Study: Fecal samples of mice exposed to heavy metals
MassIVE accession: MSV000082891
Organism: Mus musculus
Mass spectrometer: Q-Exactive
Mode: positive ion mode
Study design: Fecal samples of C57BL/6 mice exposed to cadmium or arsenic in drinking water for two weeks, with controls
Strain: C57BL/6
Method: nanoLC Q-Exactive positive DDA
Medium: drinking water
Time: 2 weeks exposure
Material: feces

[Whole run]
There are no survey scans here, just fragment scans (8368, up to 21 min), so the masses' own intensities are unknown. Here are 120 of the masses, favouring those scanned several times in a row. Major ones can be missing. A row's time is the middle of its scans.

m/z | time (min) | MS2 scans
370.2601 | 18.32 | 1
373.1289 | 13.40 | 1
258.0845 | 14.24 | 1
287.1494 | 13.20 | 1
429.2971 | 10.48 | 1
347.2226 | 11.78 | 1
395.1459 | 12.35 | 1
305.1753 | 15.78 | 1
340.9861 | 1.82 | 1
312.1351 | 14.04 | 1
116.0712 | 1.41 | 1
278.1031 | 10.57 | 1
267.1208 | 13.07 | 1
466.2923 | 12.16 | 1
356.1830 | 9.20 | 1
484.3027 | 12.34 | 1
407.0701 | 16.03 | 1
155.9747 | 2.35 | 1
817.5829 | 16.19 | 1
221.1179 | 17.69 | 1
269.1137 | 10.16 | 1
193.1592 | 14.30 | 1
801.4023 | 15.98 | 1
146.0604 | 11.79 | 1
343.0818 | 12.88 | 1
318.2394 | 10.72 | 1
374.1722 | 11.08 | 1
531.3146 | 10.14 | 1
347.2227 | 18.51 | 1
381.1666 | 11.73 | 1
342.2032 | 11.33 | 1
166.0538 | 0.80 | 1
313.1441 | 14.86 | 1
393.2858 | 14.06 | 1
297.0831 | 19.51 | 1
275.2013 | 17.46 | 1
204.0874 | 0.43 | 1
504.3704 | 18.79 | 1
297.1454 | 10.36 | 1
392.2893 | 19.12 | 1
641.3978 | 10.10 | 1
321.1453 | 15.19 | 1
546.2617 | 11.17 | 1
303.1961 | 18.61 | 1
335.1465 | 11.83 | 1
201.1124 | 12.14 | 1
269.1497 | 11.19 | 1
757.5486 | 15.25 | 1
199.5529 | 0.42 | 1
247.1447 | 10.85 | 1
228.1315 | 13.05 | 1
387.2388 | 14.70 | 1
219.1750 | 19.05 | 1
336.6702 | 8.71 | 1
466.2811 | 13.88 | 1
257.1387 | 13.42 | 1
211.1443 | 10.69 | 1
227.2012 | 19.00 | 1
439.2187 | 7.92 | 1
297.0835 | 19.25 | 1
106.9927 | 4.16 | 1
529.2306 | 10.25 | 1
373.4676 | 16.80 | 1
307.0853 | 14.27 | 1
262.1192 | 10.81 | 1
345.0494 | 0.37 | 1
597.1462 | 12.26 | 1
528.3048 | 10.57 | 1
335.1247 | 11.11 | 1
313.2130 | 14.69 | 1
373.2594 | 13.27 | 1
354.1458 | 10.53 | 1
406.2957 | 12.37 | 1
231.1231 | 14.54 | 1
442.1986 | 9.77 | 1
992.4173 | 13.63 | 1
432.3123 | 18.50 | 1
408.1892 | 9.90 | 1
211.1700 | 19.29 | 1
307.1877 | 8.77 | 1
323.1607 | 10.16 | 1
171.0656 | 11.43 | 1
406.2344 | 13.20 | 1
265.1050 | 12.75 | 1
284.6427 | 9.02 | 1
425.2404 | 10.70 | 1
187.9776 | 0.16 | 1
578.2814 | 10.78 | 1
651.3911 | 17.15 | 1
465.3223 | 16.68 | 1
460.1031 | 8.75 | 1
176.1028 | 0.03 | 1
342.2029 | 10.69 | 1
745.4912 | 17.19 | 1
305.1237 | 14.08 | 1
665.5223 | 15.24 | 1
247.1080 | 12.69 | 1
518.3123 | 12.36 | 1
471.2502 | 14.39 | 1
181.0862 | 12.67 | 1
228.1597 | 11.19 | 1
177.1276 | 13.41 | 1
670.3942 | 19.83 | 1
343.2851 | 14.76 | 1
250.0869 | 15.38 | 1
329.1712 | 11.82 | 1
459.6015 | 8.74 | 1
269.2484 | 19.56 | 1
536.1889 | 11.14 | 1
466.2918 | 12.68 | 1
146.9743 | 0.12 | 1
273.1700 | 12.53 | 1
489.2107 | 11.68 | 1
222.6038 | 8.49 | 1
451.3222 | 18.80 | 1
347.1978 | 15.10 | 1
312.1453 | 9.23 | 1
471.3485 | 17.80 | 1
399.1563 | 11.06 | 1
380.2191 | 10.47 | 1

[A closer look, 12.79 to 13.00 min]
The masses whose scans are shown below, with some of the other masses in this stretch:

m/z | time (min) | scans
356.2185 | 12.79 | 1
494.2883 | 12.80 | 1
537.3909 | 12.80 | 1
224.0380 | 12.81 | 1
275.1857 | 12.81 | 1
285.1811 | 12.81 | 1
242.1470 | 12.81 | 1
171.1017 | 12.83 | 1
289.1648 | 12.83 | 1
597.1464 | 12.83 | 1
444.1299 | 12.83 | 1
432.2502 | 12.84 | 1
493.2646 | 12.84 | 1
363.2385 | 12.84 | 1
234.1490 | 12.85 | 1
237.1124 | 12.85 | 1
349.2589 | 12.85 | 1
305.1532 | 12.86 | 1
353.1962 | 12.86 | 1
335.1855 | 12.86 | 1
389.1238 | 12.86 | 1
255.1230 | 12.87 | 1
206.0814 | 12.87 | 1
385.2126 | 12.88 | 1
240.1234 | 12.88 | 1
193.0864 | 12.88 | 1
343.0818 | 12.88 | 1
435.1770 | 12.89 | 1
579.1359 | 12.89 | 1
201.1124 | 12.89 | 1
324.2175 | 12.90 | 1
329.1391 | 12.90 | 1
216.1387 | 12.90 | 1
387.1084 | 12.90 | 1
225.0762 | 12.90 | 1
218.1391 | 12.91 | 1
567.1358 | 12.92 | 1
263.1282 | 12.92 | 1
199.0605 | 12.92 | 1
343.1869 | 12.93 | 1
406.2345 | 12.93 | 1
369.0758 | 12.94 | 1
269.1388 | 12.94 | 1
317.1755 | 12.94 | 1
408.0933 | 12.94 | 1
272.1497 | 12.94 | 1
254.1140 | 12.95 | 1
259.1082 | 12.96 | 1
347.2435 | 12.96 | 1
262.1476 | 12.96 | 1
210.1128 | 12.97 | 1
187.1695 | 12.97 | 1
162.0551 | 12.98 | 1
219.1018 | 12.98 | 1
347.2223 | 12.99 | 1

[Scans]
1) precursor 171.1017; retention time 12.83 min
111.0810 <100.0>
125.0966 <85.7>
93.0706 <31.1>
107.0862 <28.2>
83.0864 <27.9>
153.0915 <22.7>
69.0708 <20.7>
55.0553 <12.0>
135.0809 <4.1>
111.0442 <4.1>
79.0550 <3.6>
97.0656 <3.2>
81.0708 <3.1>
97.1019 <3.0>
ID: Ion formula C9H15O3+; adduct and structure open. Estimated probability 1.00.
Annotated peaks:
153.0915 C9H13O2+ (H2O lost)
135.0809 C9H11O+ (2 H2O lost)
125.0966 C8H13O+ (CH2O2 lost)
111.0810 C7H11O+ (C2H4O2 lost)
111.0442 C6H7O2+ (C3H8O lost)
107.0862 C8H11+ (CH2O2 + H2O lost)
93.0706 C7H9+ (C2H6O3 lost)
83.0864 C6H11+ (C3H4O3 lost)
69.0708 C5H9+ (C4H6O3 lost)
55.0553 C4H7+ (C5H8O3 lost)

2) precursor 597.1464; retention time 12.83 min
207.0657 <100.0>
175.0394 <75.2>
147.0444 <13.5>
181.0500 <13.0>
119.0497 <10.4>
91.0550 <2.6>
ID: Best ion formula, uncertain: C26H29O16+. Estimated probability 0.79. Class: Organooxygen compounds.
Annotated peaks:
207.0657 C11H11O4+
181.0500 C9H9O4+
175.0394 C10H7O3+
147.0444 C9H7O2+
119.0497 C8H7O+

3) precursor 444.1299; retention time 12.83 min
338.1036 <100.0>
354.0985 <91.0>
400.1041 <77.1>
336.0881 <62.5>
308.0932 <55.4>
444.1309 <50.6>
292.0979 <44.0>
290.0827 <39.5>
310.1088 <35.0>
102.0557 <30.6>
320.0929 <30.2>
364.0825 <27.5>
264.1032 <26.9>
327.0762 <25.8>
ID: Ion formula C22H22NO9+; adduct and structure open. Estimated probability 0.99.
Annotated peaks:
444.1309 C22H22NO9+ precursor
400.1041 C20H18NO8+ (C2H4O lost)
364.0825 C20H14NO6+
354.0985 C19H16NO6+ (C3H6O3 lost)
338.1036 C19H16NO5+ (C3H6O4 lost)
336.0881 C19H14NO5+ (C3H8O4 lost)
327.0762 C17H13NO6+•
320.0929 C19H14NO4+ (C3H8O5 lost)
310.1088 C18H16NO4+ (C4H6O5 lost)
308.0932 C18H14NO4+ (C4H8O5 lost)
292.0979 C18H14NO3+ (C4H8O6 lost)
290.0827 C18H12NO3+ (C4H10O6 lost)
264.1032 C17H14NO2+ (C5H8O7 lost)
102.0557 C4H8NO2+

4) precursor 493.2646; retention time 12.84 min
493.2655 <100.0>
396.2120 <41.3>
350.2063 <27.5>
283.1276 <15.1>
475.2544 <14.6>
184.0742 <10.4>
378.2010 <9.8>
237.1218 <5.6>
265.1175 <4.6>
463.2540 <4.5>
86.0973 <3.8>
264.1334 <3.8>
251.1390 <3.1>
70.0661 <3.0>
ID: C22H38N4NaO7+; most likely C22H38N4O7 as [M+Na]+. No structure assigned. Estimated probability 0.96.
Annotated peaks:
493.2655 C22H38N4NaO7+ precursor
475.2544 C22H36N4NaO6+ (H2O lost)
463.2540 C21H36N4NaO6+ (CH2O lost)
396.2120 C17H31N3NaO6+ (C5H7NO lost)
378.2010 C17H29N3NaO5+ (C5H9NO2 lost)
350.2063 C16H29N3NaO4+ (C6H9NO3 lost)
265.1175 C11H18N2NaO4+
264.1334 C11H19N3NaO3+
251.1390 C11H20N2NaO3+
86.0973 C5H12N+
70.0661 C4H8N+

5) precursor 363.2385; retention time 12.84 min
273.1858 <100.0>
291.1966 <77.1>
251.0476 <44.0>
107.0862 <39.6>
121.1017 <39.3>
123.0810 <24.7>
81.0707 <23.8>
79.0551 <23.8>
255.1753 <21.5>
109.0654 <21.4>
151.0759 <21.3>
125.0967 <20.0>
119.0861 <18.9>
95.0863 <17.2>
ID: Low-mass fragments fit 125.0967 C8H13O+, 123.0810 C8H11O+, 121.1017 C9H13+, 119.0861 C9H11+, 109.0654 C7H9O+, 107.0862 C8H11+, 95.0863 C7H11+, 81.0707 C6H9+, 79.0551 C6H7+. No formula scored well. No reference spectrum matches.

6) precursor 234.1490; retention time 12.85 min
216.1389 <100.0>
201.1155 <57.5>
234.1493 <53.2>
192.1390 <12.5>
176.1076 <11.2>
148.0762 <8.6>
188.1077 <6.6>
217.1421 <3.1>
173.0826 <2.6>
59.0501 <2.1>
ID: Ion formula C14H20NO2+; adduct and structure open. Estimated probability 0.93.
Annotated peaks:
234.1493 C14H20NO2+ precursor
216.1389 C14H18NO+ (H2O lost)
201.1155 C13H15NO+•
192.1390 C12H18NO+ (C2H2O lost)
188.1077 C12H14NO+ (C2H6O lost)
176.1076 C11H14NO+ (C3H6O lost)
148.0762 C9H10NO+ (C5H10O lost)

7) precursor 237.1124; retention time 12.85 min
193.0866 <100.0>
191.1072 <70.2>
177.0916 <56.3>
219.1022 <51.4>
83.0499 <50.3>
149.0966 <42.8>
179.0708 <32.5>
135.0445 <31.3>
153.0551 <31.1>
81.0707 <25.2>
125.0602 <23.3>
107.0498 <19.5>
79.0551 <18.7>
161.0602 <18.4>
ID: Ion formula C13H17O4+; adduct and structure open. Estimated probability 1.00.
Annotated peaks:
219.1022 C13H15O3+ (H2O lost)
193.0866 C11H13O3+ (C2H4O lost)
191.1072 C12H15O2+ (CH2O2 lost)
179.0708 C10H11O3+ (C3H6O lost)
177.0916 C11H13O2+ (C2H4O2 lost)
161.0602 C10H9O2+ (C3H8O2 lost)
153.0551 C8H9O3+ (C5H8O lost)
149.0966 C10H13O+ (C3H4O3 lost)
135.0445 C8H7O2+ (C5H10O2 lost)
125.0602 C7H9O2+ (C6H8O2 lost)
107.0498 C7H7O+ (C6H10O3 lost)
83.0499 C5H7O+ (C8H10O3 lost)
81.0707 C6H9+ (C7H8O4 lost)
79.0551 C6H7+ (C7H10O4 lost)

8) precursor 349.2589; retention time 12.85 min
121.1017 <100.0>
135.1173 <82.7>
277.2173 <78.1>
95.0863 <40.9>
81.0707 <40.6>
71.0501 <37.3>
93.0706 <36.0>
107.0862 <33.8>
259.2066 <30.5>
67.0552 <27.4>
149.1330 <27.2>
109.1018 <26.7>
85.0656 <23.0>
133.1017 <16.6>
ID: C18H37O6+; most likely C18H36O6 as [M+H]+. No structure assigned. Estimated probability 0.97. Class: Fatty Acyls.
Ranked candidates for C18H36O6 [M+H]+:
9,10,12,13-Tetrahydroxyoctadecanoic acid, CCCCCC(O)C(O)CC(O)C(O)CCCCCCCC(=O)O, p=19%
O=C(O)CCCCCCCC(O)CCC(O)C(O)CCCCCO (in silico), p=5%
other, p=76%
Annotated peaks:
277.2173 C18H29O2+
259.2066 C18H27O+
149.1330 C11H17+
135.1173 C10H15+
133.1017 C10H13+
121.1017 C9H13+
109.1018 C8H13+
107.0862 C8H11+
95.0863 C7H11+
93.0706 C7H9+
85.0656 C5H9O+
81.0707 C6H9+
71.0501 C4H7O+
67.0552 C5H7+

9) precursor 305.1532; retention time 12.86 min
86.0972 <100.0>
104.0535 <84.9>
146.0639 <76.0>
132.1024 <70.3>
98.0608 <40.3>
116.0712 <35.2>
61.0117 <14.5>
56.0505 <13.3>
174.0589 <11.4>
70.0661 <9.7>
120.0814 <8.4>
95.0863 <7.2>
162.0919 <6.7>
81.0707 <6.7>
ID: Tentatively N-acetyl-methionyl-leucine, CSCCC(NC(C)=O)C(=O)NC(CC(C)C)C(=O)O or a related isomer (C13H24N2O4S, [M+H]+). Estimated probability 0.51. Class: Carboxylic acids and derivatives.
Ranked candidates for C13H24N2O4S [M+H]+:
N-acetyl-methionyl-leucine, CSCCC(NC(C)=O)C(=O)NC(CC(C)C)C(=O)O, p=24%
N-acetyl-methionyl-isoleucine, CCC(C)C(NC(=O)C(CCSC)NC(C)=O)C(=O)O, p=10%
other, p=66%
Annotated peaks:
174.0589 C7H12NO2S+ (C6H13NO2 lost)
162.0919 C10H12NO+
146.0639 C6H12NOS+ (C7H13NO3 lost)
132.1024 C6H14NO2+ (C7H11NO2S lost)
120.0814 C8H10N+
116.0712 C5H10NO2+ (C8H15NO2S lost)
104.0535 C4H10NS+
98.0608 C5H8NO+
95.0863 C7H11+
86.0972 C5H12N+
81.0707 C6H9+
70.0661 C4H8N+
61.0117 C2H5S+
56.0505 C3H6N+

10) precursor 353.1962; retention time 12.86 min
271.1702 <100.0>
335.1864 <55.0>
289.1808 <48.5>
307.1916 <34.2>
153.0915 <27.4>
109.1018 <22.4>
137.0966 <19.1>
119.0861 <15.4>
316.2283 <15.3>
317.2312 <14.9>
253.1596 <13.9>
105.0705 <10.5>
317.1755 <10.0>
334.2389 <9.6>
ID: C19H29O6+; most likely C19H28O6 as [M+H]+. No structure assigned. Estimated probability 0.87.
Annotated peaks:
335.1864 C19H27O5+ (H2O lost)
317.1755 C19H25O4+ (2 H2O lost)
307.1916 C18H27O4+ (CH2O2 lost)
289.1808 C18H25O3+ (CH2O2 + H2O lost)
271.1702 C18H23O2+
253.1596 C18H21O+
153.0915 C9H13O2+
137.0966 C9H13O+
119.0861 C9H11+
109.1018 C8H13+
105.0705 C8H9+

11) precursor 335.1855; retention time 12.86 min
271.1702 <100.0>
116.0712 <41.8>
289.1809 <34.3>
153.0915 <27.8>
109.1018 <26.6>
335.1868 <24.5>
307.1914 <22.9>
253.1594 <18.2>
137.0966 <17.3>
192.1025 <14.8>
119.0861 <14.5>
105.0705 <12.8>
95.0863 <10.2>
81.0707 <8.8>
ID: Comes out with scan 10, and the two masses fit one molecule, C19H28O6, as [M+H]+ there and [M+H-H2O]+ here. That would make the ion C19H27O5+.
Annotated peaks:
335.1868 C19H27O5+ precursor
307.1914 C18H27O4+ (CO lost)
289.1809 C18H25O3+ (CH2O2 lost)
271.1702 C18H23O2+ (CH2O2 + H2O lost)
253.1594 C18H21O+
153.0915 C9H13O2+ (C10H14O3 lost)
137.0966 C9H13O+ (C10H14O4 lost)
119.0861 C9H11+
109.1018 C8H13+
105.0705 C8H9+
95.0863 C7H11+
81.0707 C6H9+

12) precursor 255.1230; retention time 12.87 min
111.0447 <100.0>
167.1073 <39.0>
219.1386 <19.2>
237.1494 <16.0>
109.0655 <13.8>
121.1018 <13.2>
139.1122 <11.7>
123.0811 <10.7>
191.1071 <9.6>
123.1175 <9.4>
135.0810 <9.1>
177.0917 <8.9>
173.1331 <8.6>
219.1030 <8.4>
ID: Best ion formula, uncertain: C13H19O5+. Estimated probability 0.79.
Annotated peaks:
219.1030 C13H15O3+ (2 H2O lost)
191.1071 C12H15O2+ (CH2O2 + H2O lost)
177.0917 C11H13O2+ (C2H6O3 lost)
167.1073 C10H15O2+ (C3H4O3 lost)
139.1122 C9H15O+ (C4H4O4 lost)
135.0810 C9H11O+ (C4H8O4 lost)
123.1175 C9H15+ (C4H4O5 lost)
123.0811 C8H11O+ (C5H8O4 lost)
121.1018 C9H13+ (C4H6O5 lost)
111.0447 C6H7O2+ (C7H12O3 lost)
109.0655 C7H9O+ (C6H10O4 lost)

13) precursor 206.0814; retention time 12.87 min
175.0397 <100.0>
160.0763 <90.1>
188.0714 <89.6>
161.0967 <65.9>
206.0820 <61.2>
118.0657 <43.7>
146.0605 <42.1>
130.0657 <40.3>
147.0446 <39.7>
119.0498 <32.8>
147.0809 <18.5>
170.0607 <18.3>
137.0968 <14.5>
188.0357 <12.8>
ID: [M+H]+ of C11H11NO3; probably Indolelactic acid, O=C(O)C(O)Cc1c[nH]c2ccccc12 or a near isomer. Estimated probability 0.79.
Ranked candidates for C11H11NO3 [M+H]+:
Indolelactic acid, O=C(O)C(O)Cc1c[nH]c2ccccc12, p=28%
other, p=72%
Annotated peaks:
206.0820 C11H12NO3+ precursor
188.0714 C11H10NO2+ (H2O lost)
175.0397 C10H7O3+ (CH5N lost)
170.0607 C11H8NO+ (2 H2O lost)
160.0763 C10H10NO+ (CH2O2 lost)
147.0809 C10H11O+ (CHNO2 lost)
147.0446 C9H7O2+ (C2H5NO lost)
146.0605 C9H8NO+ (C2H4O2 lost)
130.0657 C9H8N+ (C2H4O3 lost)
119.0498 C8H7O+ (C3H5NO2 lost)
118.0657 C8H8N+ (C3H4O3 lost)

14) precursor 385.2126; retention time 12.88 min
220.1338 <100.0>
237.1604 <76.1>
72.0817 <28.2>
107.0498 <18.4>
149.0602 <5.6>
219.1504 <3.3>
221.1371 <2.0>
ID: Ion formula C22H29N2O4+; adduct and structure open. Estimated probability 0.98.
Annotated peaks:
237.1604 C13H21N2O2+ (C9H8O2 lost)
220.1338 C13H18NO2+ (C9H11NO2 lost)
149.0602 C9H9O2+
107.0498 C7H7O+
72.0817 C4H10N+

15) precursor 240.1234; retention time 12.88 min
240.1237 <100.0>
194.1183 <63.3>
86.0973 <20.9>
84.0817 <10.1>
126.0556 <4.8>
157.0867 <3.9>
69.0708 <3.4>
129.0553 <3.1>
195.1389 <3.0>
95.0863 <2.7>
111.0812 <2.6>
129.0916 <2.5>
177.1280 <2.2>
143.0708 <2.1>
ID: C12H18NO4+; most likely C12H17NO4 as [M+H]+. No structure assigned. Estimated probability 0.83. Class: Carboxylic acids and derivatives.
Annotated peaks:
240.1237 C12H18NO4+ precursor
194.1183 C11H16NO2+ (CH2O2 lost)
157.0867 C8H13O3+ (C4H5NO lost)
129.0916 C7H13O2+ (C5H5NO2 lost)
129.0553 C6H9O3+ (C6H9NO lost)
126.0556 C6H8NO2+ (C6H10O2 lost)
111.0812 C7H11O+ (C5H7NO3 lost)
95.0863 C7H11+ (C5H7NO4 lost)
86.0973 C5H12N+ (C7H6O4 lost)
84.0817 C5H10N+ (C7H8O4 lost)
69.0708 C5H9+ (C7H9NO4 lost)

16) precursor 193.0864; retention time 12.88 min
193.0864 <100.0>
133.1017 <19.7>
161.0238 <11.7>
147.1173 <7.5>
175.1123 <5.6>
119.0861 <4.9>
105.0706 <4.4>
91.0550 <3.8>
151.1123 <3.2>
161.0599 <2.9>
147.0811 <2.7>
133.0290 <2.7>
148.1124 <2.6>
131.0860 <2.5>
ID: Ion formula C11H13O3+; adduct and structure open. Estimated probability 1.00.
Annotated peaks:
193.0864 C11H13O3+ precursor
161.0599 C10H9O2+ (CH4O lost)
147.0811 C10H11O+ (CH2O2 lost)
133.0290 C8H5O2+ (C3H8O lost)
131.0860 C10H11+ (CH2O3 lost)
119.0861 C9H11+ (C2H2O3 lost)
105.0706 C8H9+ (C3H4O3 lost)
91.0550 C7H7+ (C4H6O3 lost)

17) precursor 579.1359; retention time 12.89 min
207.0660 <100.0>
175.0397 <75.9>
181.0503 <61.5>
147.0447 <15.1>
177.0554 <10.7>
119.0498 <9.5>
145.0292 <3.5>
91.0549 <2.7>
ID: Ion formula C26H27O15+; adduct and structure open. Estimated probability 0.98. Class: Cinnamic acids and derivatives.
Annotated peaks:
207.0660 C11H11O4+
181.0503 C9H9O4+
177.0554 C10H9O3+
175.0397 C10H7O3+
147.0447 C9H7O2+
119.0498 C8H7O+

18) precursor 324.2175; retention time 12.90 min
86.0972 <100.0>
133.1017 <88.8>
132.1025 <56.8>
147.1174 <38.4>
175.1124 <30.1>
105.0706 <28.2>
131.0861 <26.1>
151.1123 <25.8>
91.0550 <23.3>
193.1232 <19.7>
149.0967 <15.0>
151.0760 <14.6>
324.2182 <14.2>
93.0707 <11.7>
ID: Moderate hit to JA-L-Ile, OC(=O)C(NC(=O)CC1CCC(=O)C1CC=CCC)C(C)CC; C18H29NO4 as [M+H]+. The formula is firmer than the structure. Class: Organic acids and derivatives > Carboxylic acids and derivatives.
Annotated peaks:
324.2182 C18H30NO4+ precursor
193.1232 C12H17O2+ (C6H13NO2 lost)
175.1124 C12H15O+ (C6H15NO3 lost)
151.1123 C10H15O+ (C8H15NO3 lost)
149.0967 C10H13O+ (C8H17NO3 lost)
147.1174 C11H15+ (C7H15NO4 lost)
133.1017 C10H13+ (C8H17NO4 lost)
132.1025 C6H14NO2+ (C12H16O2 lost)
131.0861 C10H11+ (C8H19NO4 lost)
105.0706 C8H9+
93.0707 C7H9+
91.0550 C7H7+
86.0972 C5H12N+

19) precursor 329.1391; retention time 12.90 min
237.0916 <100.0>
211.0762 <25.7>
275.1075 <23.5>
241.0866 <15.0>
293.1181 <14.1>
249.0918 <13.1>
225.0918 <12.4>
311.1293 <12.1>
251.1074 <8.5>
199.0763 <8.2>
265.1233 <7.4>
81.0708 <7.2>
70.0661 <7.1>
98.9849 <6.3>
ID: Ion formula C19H21O5+; adduct and structure open. Estimated probability 1.00. Class: Diarylheptanoids.
Annotated peaks:
311.1293 C19H19O4+ (H2O lost)
293.1181 C19H17O3+ (2 H2O lost)
275.1075 C19H15O2+ (3 H2O lost)
265.1233 C18H17O2+ (CH2O2 + H2O lost)
251.1074 C17H15O2+ (C2H6O3 lost)
249.0918 C17H13O2+
241.0866 C15H13O3+ (C4H8O2 lost)
237.0916 C16H13O2+ (C3H8O3 lost)
225.0918 C15H13O2+ (C4H8O3 lost)
211.0762 C14H11O2+ (C5H10O3 lost)
199.0763 C13H11O2+ (C6H10O3 lost)
81.0708 C6H9+

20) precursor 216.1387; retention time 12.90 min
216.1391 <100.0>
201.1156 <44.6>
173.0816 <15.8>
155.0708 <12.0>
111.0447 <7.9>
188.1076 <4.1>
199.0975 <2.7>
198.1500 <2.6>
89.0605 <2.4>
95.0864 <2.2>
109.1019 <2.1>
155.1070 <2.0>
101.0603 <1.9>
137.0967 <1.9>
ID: Ion formula C14H18NO+; adduct and structure open. Another ion of the same compound would help confirm this. Estimated probability 0.93.
Annotated peaks:
216.1391 C14H18NO+ precursor
201.1156 C13H15NO+•
188.1076 C12H14NO+ (C2H4 lost)
137.0967 C9H13O+ (C5H5N lost)
109.1019 C8H13+ (C6H5NO lost)
95.0864 C7H11+ (C7H7NO lost)

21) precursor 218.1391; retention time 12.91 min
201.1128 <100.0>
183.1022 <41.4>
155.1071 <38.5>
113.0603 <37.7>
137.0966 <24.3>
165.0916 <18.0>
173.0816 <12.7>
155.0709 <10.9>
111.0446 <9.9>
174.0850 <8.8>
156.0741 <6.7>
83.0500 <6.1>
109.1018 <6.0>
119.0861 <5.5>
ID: C10H20NO4+; most likely C10H16O4 as [M+NH4]+. No structure assigned. Estimated probability 0.96.
Annotated peaks:
201.1128 C10H17O4+ (NH3 lost)
183.1022 C10H15O3+ (H2O + NH3 lost)
173.0816 C8H13O4+ (C2H7N lost)
165.0916 C10H13O2+ (2 H2O + NH3 lost)
155.1071 C9H15O2+ (CH5NO2 lost)
155.0709 C8H11O3+
137.0966 C9H13O+
119.0861 C9H11+
113.0603 C6H9O2+ (C4H11NO2 lost)
111.0446 C6H7O2+
109.1018 C8H13+ (C2H7NO4 lost)
83.0500 C5H7O+ (C5H13NO3 lost)

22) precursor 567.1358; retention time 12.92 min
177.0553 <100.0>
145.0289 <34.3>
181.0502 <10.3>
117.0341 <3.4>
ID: Best ion formula, uncertain: C25H27O15+. Estimated probability 0.66.
Ranked candidates for C25H26O15 [M+H]+:
COc1cc(C=CC(=O)OC(C(=O)O)C(O)C(O)C(OC(=O)c2cc(OC)c(O)c(OC)c2)C(=O)O)ccc1O (in silico), p=13%
other, p=87%
Annotated peaks:
181.0502 C9H9O4+
177.0553 C10H9O3+
145.0289 C9H5O2+

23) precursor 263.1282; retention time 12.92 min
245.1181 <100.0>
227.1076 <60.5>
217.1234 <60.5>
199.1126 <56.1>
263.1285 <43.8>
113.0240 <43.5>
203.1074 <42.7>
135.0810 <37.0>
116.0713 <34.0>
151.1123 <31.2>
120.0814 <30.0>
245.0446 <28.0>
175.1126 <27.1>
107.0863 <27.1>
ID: Mass differences fit H2O to 245.1181, 2 H2O to 227.1076, CH2O2 to 217.1234, CH2O2 + H2O to 199.1126. Low-mass fragments fit 120.0814 C8H10N+, 116.0713 C5H10NO2+, 113.0240 C5H5O3+, 107.0863 C8H11+. Possible markers: 120.0814 (phenylalanine immonium). No formula scored well. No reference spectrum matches.

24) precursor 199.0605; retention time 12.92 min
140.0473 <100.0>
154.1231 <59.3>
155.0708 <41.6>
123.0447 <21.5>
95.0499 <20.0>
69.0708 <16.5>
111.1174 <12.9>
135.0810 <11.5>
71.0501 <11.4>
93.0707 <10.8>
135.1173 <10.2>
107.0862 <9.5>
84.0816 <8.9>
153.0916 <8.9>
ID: C9H11O5+; most likely C9H10O5 as [M+H]+. No structure assigned. Estimated probability 0.95.
Ranked candidates for C9H10O5 [M+H]+:
Syringic acid, COc1cc(C(=O)O)cc(OC)c1O, p=10%
3-Hydroxy-4,5-dimethoxybenzoic acid, COc1cc(C(=O)O)cc(O)c1OC, p=5%
other, p=85%
Annotated peaks:
155.0708 C8H11O3+ (CO2 lost)
140.0473 C7H8O3+•
123.0447 C7H7O2+ (C2H4O3 lost)
95.0499 C6H7O+ (C3H4O4 lost)
93.0707 C7H9+ (C2H2O5 lost)
71.0501 C4H7O+ (C5H4O4 lost)
69.0708 C5H9+ (C4H2O5 lost)

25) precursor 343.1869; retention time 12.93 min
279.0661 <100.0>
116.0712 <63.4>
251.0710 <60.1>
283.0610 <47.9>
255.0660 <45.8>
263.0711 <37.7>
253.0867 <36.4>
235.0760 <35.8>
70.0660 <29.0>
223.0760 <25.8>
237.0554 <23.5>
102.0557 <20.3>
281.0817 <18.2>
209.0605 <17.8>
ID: Low-mass fragments fit 116.0712 C5H10NO2+, 102.0557 C4H8NO2+, 70.0660 C4H8N+. Possible markers: 70.0660 (proline immonium). No formula scored well. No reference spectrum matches.

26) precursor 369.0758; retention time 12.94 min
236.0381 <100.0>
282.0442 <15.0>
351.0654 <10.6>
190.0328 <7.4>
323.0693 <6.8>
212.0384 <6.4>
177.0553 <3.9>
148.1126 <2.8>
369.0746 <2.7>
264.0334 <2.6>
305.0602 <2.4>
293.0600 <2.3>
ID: Level 4: C15H16N2O7S | [M+H]+.
Annotated peaks:
369.0746 C15H17N2O7S+ precursor
351.0654 C15H15N2O6S+ (H2O lost)
282.0442 C12H12NO5S+ (C3H5NO2 lost)
236.0381 C11H10NO3S+ (C4H7NO4 lost)
212.0384 C9H10NO3S+ (C6H7NO4 lost)
190.0328 C10H8NOS+ (C5H9NO6 lost)

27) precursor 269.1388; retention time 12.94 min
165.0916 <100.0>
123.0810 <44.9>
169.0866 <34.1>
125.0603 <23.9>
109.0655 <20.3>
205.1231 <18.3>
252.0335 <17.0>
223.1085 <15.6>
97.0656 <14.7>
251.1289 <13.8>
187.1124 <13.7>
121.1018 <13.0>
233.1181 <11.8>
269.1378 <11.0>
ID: Ion formula C14H21O5+; adduct and structure open. Estimated probability 0.99.
Annotated peaks:
269.1378 C14H21O5+ precursor
251.1289 C14H19O4+ (H2O lost)
233.1181 C14H17O3+ (2 H2O lost)
205.1231 C13H17O2+ (CH2O2 + H2O lost)
187.1124 C13H15O+
169.0866 C9H13O3+ (C5H8O2 lost)
165.0916 C10H13O2+ (C4H8O3 lost)
125.0603 C7H9O2+ (C7H12O3 lost)
123.0810 C8H11O+ (C6H10O4 lost)
121.1018 C9H13+ (C5H8O5 lost)
109.0655 C7H9O+ (C7H12O4 lost)
97.0656 C6H9O+ (C8H12O4 lost)

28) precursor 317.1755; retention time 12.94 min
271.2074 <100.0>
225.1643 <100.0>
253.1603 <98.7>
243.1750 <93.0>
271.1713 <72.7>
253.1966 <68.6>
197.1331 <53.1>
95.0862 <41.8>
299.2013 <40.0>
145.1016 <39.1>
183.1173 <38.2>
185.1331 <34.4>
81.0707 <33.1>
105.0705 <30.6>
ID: Comes out with scan 10, and the two masses fit one molecule, C19H28O6, as [M+H]+ there and [M+H-2H2O]+ here. Without that clue: Mass differences fit CH2O2 to 271.1713, CH2O2 + H2O to 253.1603, C2H2O3 to 243.1750, C5H8O4 to 185.1331. Low-mass fragments fit 145.1016 C11H13+, 105.0705 C8H9+, 95.0862 C7H11+, 81.0707 C6H9+. No formula scored well. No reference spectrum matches.

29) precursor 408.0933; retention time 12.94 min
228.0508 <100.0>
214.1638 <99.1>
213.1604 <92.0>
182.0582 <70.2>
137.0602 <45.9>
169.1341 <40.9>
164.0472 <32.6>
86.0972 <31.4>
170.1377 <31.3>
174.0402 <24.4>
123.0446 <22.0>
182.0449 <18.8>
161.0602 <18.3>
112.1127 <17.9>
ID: Low-mass fragments fit 123.0446 C7H7O2+, 112.1127 C7H14N+, 86.0972 C5H12N+. Possible markers: 86.0972 (leucine or isoleucine immonium). No formula scored well. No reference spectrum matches.

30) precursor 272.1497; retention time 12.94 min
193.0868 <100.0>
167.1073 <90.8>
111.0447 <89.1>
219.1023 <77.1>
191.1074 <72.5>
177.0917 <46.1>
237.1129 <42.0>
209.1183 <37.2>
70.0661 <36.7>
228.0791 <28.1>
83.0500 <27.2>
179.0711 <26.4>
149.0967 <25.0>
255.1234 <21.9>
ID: Ion formula C13H22NO5+; adduct and structure open. Estimated probability 0.97.
Annotated peaks:
255.1234 C13H19O5+ (NH3 lost)
237.1129 C13H17O4+ (H2O + NH3 lost)
219.1023 C13H15O3+ (2 H2O + NH3 lost)
209.1183 C12H17O3+ (CH5NO2 lost)
193.0868 C11H13O3+
191.1074 C12H15O2+
179.0711 C10H11O3+
177.0917 C11H13O2+
167.1073 C10H15O2+ (C3H7NO3 lost)
149.0967 C10H13O+ (C3H9NO4 lost)
111.0447 C6H7O2+ (C7H15NO3 lost)
83.0500 C5H7O+ (C8H15NO4 lost)

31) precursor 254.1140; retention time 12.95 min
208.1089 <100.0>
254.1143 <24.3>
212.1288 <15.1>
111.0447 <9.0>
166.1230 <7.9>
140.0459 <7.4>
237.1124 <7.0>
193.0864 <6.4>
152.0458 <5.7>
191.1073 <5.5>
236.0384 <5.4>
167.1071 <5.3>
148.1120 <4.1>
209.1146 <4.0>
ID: Best ion formula, uncertain: C11H16N3O4+. Estimated probability 0.63.
Annotated peaks:
254.1143 C11H16N3O4+ precursor
208.1089 C10H14N3O2+ (CH2O2 lost)
167.1071 C10H15O2+ (CHN3O2 lost)
166.1230 C10H16NO+ (CN2O3 lost)
152.0458 C6H6N3O2+ (C5H10O2 lost)
148.1120 C10H14N+ (CH2N2O4 lost)
140.0459 C5H6N3O2+ (C6H10O2 lost)
111.0447 C6H7O2+ (C5H9N3O2 lost)

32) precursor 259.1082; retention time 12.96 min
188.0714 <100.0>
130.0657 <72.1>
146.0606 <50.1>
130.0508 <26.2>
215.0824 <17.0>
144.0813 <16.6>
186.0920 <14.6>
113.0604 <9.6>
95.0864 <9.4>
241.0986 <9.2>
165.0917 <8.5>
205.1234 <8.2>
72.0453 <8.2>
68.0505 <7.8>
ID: C14H15N2O3+; most likely C14H14N2O3 as [M+H]+. No structure assigned. Estimated probability 0.84.
Annotated peaks:
241.0986 C14H13N2O2+ (H2O lost)
215.0824 C12H11N2O2+ (C2H4O lost)
188.0714 C11H10NO2+ (C3H5NO lost)
186.0920 C12H12NO+ (C2H3NO2 lost)
165.0917 C10H13O2+ (C4H2N2O lost)
146.0606 C9H8NO+ (C5H7NO2 lost)
144.0813 C10H10N+ (C4H5NO3 lost)
130.0657 C9H8N+ (C5H7NO3 lost)
130.0508 C5H8NO3+ (C9H7N lost)
113.0604 C6H9O2+ (C8H6N2O lost)
95.0864 C7H11+ (C7H4N2O3 lost)
72.0453 C3H6NO+ (C11H9NO2 lost)
68.0505 C4H6N+ (C10H9NO3 lost)

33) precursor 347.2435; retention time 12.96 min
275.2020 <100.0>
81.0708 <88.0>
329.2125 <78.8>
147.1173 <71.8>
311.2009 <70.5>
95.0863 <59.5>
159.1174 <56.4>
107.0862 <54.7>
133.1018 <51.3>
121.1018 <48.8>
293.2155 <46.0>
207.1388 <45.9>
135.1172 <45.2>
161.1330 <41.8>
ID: C18H35O6+; most likely C18H34O6 as [M+H]+. No structure assigned. Estimated probability 0.92.
Annotated peaks:
275.2020 C18H27O2+
161.1330 C12H17+
159.1174 C12H15+
147.1173 C11H15+
135.1172 C10H15+
133.1018 C10H13+
121.1018 C9H13+
107.0862 C8H11+
95.0863 C7H11+
81.0708 C6H9+

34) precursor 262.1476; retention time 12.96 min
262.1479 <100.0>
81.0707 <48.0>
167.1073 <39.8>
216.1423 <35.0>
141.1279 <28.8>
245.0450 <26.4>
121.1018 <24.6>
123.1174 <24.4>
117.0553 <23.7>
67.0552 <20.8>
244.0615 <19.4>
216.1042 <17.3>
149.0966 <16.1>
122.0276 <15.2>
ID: C12H24NO3S+; most likely C12H23NO3S as [M+H]+. No structure assigned. Estimated probability 0.71.
Annotated peaks:
262.1479 C12H24NO3S+ precursor
216.1423 C11H22NOS+ (CH2O2 lost)
167.1073 C10H15O2+
149.0966 C10H13O+
141.1279 C9H17O+ (C3H7NO2S lost)
123.1174 C9H15+ (C3H9NO3S lost)
122.0276 C3H8NO2S+ (C9H16O lost)
121.1018 C9H13+
117.0553 C5H9O3+ (C7H15NS lost)
81.0707 C6H9+ (C6H15NO3S lost)
67.0552 C5H7+ (C7H17NO3S lost)

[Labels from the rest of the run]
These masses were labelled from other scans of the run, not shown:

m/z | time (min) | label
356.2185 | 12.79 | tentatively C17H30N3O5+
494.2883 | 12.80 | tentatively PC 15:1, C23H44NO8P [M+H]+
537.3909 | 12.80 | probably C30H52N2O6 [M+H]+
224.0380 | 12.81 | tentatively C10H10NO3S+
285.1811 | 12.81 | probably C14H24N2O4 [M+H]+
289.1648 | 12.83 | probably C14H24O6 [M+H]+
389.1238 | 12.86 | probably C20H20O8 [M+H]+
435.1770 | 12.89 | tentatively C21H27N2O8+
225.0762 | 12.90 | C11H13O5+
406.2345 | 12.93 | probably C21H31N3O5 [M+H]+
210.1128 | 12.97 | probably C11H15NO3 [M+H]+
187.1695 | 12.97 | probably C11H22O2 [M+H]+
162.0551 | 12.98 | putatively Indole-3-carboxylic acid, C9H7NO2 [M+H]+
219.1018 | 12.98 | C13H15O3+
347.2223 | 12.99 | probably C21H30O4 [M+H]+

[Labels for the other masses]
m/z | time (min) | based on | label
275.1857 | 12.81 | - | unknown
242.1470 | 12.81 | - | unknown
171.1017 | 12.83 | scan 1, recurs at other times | C9H15O3+ (perhaps background, or a peak's tail)
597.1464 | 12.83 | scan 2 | tentatively C26H29O16+
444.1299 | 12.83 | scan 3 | C22H22NO9+
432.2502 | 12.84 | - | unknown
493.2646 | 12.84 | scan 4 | probably C22H38N4O7 [M+Na]+
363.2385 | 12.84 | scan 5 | unknown
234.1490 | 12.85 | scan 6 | C14H20NO2+
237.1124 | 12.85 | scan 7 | C13H17O4+
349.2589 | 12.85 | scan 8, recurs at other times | probably C18H36O6 [M+H]+ (perhaps background, or a peak's tail)
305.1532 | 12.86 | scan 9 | tentatively N-acetyl-methionyl-leucine or an isomer, C13H24N2O4S [M+H]+
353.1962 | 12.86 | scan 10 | probably C19H28O6 [M+H]+
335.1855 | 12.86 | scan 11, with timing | probably [M+H-H2O]+ of the molecule that gives 353.1962 (C19H28O6)
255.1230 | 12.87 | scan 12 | tentatively C13H19O5+
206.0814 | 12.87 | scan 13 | likely Indolelactic acid or an isomer, C11H11NO3 [M+H]+
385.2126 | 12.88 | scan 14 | C22H29N2O4+
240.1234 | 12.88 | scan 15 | probably C12H17NO4 [M+H]+
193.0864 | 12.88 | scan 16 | C11H13O3+
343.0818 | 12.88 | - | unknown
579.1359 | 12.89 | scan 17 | C26H27O15+
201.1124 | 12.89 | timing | probably [M+H]+ of the molecule that gives 218.1391 (C10H16O4)
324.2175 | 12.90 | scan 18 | tentatively JA-L-Ile or an isomer, C18H29NO4 [M+H]+
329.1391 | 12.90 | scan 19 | C19H21O5+
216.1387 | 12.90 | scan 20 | probably C14H18NO+
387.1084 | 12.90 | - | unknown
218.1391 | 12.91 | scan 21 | probably C10H16O4 [M+NH4]+
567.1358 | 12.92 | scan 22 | tentatively C25H27O15+
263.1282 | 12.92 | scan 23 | unknown
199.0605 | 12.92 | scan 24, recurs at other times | probably C9H10O5 [M+H]+ (perhaps background, or a peak's tail)
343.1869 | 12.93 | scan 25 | unknown
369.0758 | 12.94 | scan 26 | probably C15H16N2O7S [M+H]+
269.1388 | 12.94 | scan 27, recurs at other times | C14H21O5+ (perhaps background, or a peak's tail)
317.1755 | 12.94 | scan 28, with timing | probably [M+H-2H2O]+ of the molecule that gives 353.1962 (C19H28O6)
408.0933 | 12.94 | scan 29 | unknown
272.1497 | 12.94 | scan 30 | C13H22NO5+
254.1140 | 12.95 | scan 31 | tentatively C11H16N3O4+
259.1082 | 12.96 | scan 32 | probably C14H14N2O3 [M+H]+
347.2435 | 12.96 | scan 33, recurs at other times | probably C18H34O6 [M+H]+ (perhaps background, or a peak's tail)
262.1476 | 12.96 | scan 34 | probably C12H23NO3S [M+H]+

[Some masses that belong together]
- At 12.86 min, 3 masses probably come from one molecule, C19H28O6: 353.1962 [M+H]+, 335.1855 [M+H-H2O]+ and 317.1755 [M+H-2H2O]+.
- At 12.91 min, 2 masses probably come from one molecule, C10H16O4: 218.1391 [M+NH4]+ and 201.1124 [M+H]+.